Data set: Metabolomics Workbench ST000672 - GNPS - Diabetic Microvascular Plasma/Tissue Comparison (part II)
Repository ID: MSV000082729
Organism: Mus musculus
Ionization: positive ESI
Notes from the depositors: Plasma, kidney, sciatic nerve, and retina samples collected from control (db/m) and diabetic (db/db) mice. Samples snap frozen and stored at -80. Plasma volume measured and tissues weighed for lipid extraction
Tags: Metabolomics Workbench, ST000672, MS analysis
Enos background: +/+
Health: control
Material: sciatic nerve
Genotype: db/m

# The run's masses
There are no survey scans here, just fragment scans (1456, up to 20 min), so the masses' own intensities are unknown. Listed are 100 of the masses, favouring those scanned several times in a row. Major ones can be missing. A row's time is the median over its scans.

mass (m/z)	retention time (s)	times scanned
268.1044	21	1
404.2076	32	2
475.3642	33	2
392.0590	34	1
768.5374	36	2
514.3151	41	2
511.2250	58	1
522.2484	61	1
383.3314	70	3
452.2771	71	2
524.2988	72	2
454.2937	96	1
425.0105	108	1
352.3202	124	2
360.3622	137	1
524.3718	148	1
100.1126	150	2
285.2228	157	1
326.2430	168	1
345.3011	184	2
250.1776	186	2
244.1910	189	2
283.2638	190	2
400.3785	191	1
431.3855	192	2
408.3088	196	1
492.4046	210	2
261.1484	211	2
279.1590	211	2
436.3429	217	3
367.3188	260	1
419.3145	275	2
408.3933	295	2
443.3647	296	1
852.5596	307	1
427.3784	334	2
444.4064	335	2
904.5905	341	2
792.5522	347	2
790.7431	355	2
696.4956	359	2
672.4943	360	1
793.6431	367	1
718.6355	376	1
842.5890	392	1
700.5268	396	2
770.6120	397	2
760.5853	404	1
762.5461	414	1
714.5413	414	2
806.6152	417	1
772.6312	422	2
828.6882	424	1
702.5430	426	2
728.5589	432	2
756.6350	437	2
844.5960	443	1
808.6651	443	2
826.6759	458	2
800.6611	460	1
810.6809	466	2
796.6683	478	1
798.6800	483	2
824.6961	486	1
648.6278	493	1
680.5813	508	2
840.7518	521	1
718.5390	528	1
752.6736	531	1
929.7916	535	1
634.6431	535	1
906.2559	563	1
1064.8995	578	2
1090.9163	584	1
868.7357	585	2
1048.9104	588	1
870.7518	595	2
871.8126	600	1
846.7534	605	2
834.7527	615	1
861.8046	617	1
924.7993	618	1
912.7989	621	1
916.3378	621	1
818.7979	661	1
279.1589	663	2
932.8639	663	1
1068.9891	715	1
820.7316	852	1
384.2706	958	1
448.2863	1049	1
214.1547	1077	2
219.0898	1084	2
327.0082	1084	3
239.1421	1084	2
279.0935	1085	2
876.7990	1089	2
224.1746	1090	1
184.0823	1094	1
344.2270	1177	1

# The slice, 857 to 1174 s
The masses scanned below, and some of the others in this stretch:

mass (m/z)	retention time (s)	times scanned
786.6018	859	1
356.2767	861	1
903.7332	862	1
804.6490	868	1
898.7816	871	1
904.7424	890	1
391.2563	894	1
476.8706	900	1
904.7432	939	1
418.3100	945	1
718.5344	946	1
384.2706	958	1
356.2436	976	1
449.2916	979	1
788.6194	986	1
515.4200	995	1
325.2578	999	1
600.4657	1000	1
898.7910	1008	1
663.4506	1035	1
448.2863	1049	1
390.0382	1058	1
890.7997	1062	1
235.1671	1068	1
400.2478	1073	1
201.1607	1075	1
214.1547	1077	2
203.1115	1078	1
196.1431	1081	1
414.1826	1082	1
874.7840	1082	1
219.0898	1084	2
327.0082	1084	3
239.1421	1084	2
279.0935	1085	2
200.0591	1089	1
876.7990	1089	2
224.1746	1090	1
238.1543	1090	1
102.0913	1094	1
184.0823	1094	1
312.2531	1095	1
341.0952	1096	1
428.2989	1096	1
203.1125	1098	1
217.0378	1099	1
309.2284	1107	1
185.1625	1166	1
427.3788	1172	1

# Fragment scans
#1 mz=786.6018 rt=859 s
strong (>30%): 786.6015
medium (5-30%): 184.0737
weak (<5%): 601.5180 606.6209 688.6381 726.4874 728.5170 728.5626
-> phosphatidylcholine; PC 36:2; C44H84NO8P; [M+H]+.
Peak formulas, by exact mass:
786.6015 C44H85NO8P+ (precursor)
728.5626 C41H79NO7P+ (C3H6O lost)
606.6209 C40H80NO2+
601.5180 C39H69O4+
184.0737 C5H15NO4P+

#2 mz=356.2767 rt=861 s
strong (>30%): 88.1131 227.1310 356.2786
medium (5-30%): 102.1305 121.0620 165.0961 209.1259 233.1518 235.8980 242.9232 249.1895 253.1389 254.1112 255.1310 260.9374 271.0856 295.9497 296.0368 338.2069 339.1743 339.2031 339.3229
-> Small ions: 88.1131 C5H14N+.

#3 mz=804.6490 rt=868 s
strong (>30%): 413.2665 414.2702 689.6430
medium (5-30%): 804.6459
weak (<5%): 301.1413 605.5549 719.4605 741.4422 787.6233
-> Best ion formula, uncertain: C45H91NO8P+. Confidence 0.83.
Peak formulas, by exact mass:
804.6459 C45H91NO8P+ (precursor)
413.2665 C19H42O7P+

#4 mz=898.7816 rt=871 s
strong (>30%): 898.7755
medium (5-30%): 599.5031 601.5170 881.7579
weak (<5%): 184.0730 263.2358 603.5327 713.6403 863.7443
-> triacylglycerol; TG 54:5; C57H100O6; [M+NH4]+.
Peak formulas, by exact mass:
881.7579 C57H101O6+ (NH3 lost)
603.5327 C39H71O4+
601.5170 C39H69O4+
599.5031 C39H67O4+

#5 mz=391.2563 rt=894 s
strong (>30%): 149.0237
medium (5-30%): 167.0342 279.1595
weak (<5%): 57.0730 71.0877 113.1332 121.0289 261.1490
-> Formula candidates: C22H35N2O4+, score 0.12.

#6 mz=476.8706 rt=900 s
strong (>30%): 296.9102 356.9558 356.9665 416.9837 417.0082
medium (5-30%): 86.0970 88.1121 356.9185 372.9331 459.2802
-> Small ions: 88.1121 C5H14N+, 86.0970 C5H12N+. Often a marker: 86.0970 (leucine or isoleucine immonium); isomers are possible.

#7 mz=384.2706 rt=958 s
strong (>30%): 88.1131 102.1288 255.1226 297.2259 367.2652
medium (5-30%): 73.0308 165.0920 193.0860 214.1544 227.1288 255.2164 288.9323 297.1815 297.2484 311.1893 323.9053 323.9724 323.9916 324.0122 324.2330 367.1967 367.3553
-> Small ions: 102.1288 C6H16N+, 88.1131 C5H14N+.

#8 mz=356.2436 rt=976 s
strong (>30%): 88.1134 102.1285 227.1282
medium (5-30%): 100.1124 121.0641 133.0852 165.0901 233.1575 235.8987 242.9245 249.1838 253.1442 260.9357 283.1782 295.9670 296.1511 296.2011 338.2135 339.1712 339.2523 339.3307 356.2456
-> Small ions: 102.1285 C6H16N+, 100.1124 C6H14N+.

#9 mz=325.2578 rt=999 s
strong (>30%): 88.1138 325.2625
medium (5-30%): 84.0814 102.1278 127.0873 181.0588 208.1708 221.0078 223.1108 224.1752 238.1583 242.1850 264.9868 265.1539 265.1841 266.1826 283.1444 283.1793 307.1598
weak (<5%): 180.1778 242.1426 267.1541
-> Small ions: 102.1278 C6H16N+, 84.0814 C5H10N+.

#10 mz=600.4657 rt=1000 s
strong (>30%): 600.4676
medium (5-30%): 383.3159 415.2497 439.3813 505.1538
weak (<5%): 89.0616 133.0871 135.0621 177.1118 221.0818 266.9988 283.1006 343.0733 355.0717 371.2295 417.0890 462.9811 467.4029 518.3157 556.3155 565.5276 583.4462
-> Best ion formula, uncertain: C30H66NO10+. The call may need more than this one scan.

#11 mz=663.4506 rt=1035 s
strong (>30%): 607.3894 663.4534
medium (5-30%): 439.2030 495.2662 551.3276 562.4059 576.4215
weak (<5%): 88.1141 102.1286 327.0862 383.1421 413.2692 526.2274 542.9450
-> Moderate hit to Tris(2,4-di-tert-butylphenyl)phosphate, CC(C)(C)c1ccc(OP(=O)(Oc2ccc(C(C)(C)C)cc2C(C)(C)C)Oc2ccc(C(C)(C)C)cc2C(C)(C)C)c(C(C)(C)C)c1; C42H63O4P as [M+H]+. The formula is firmer than the structure.
Peak formulas, by exact mass:
663.4534 C42H64O4P+ (precursor)
607.3894 C38H56O4P+ (C4H8 lost)
551.3276 C34H48O4P+
495.2662 C30H40O4P+
439.2030 C26H32O4P+
383.1421 C22H24O4P+

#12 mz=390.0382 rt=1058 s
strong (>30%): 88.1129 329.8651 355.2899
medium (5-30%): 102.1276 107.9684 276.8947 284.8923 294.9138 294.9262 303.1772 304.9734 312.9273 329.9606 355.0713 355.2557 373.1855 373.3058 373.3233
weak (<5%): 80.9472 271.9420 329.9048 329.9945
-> Small ions: 102.1276 C6H16N+, 88.1129 C5H14N+.

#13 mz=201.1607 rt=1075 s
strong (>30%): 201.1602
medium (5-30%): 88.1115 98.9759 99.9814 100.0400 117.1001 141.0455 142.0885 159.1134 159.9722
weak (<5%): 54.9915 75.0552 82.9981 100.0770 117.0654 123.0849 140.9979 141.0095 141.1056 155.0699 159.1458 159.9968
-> Best ion formula, uncertain: C10H21N2O2+. The call may need more than this one scan.

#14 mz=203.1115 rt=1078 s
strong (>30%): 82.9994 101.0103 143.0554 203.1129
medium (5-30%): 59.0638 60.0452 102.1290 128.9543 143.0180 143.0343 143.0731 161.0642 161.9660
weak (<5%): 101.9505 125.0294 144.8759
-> Small ions: 60.0452 C2H6NO+.

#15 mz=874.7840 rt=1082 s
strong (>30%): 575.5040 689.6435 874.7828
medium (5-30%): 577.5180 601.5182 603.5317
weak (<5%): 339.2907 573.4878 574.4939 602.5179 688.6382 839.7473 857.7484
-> Lipid: TG 52:3 (C55H100O6, [M+NH4]+).
Peak formulas, by exact mass:
874.7828 C55H104NO6+ (precursor)
689.6435 C45H85O4+
603.5317 C39H71O4+
601.5182 C39H69O4+
577.5180 C37H69O4+
575.5040 C37H67O4+

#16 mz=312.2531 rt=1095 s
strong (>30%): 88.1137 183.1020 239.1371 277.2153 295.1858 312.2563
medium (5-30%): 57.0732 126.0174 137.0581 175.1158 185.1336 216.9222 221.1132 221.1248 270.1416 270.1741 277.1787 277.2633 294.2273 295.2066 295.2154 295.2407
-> Best ion formula, uncertain: C18H34NO3+.

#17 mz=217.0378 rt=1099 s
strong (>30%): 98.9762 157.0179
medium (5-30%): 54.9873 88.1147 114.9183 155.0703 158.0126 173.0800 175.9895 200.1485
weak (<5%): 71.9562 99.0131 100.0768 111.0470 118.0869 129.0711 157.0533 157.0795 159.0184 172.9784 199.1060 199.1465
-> Formula candidates: C5H15O5P2+, score 0.20. Precursor loses C2H4O2 to 157.0179.

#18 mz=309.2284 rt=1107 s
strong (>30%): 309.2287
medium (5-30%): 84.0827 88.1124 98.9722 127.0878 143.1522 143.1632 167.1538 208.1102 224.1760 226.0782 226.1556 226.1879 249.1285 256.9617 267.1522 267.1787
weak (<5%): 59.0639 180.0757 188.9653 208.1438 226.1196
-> Small ions: 127.0878 C6H11N2O+, 88.1124 C5H14N+.

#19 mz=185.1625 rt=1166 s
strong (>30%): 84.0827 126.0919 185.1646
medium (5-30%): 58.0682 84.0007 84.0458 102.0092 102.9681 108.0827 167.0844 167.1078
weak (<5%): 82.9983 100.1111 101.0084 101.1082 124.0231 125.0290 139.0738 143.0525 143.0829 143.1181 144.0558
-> Best ion formula, uncertain: C10H21N2O+.

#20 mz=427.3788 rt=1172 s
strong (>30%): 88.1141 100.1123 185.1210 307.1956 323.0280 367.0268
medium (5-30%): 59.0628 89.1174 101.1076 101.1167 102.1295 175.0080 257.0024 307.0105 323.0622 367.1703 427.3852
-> Small ions: 101.1076 C5H13N2+, 100.1123 C6H14N+.

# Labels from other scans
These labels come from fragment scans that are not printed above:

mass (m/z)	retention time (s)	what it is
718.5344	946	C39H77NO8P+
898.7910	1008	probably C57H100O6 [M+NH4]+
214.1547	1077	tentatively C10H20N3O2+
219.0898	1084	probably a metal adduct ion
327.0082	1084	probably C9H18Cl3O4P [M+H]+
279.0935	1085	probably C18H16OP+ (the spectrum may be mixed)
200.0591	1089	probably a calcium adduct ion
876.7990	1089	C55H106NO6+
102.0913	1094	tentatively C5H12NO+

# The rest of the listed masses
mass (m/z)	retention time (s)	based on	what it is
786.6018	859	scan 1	PC 36:2, C44H84NO8P [M+H]+
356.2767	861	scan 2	unknown
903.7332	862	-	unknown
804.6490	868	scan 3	tentatively C45H91NO8P+
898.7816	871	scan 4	TG 54:5, C57H100O6 [M+NH4]+
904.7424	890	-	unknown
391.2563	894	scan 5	unknown
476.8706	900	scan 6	unknown
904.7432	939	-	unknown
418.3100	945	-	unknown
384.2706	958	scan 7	unknown
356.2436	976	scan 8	unknown
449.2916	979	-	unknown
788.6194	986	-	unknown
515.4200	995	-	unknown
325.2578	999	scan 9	unknown
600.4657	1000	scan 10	tentatively C30H66NO10+
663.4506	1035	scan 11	tentatively Tris(2,4-di-tert-butylphenyl)phosphate or an isomer, C42H63O4P [M+H]+, usually a lab contaminant
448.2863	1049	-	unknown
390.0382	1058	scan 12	unknown
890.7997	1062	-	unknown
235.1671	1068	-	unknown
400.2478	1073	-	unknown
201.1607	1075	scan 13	tentatively C10H21N2O2+
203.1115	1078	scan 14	unknown
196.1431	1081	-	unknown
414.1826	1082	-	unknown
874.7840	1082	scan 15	TG 52:3, C55H100O6 [M+NH4]+
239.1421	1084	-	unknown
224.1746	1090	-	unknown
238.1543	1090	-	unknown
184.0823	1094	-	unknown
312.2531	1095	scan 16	tentatively C18H34NO3+
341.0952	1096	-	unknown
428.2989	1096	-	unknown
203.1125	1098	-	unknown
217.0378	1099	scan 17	unknown
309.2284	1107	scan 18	unknown
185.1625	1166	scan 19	tentatively C10H21N2O+
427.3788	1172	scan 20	unknown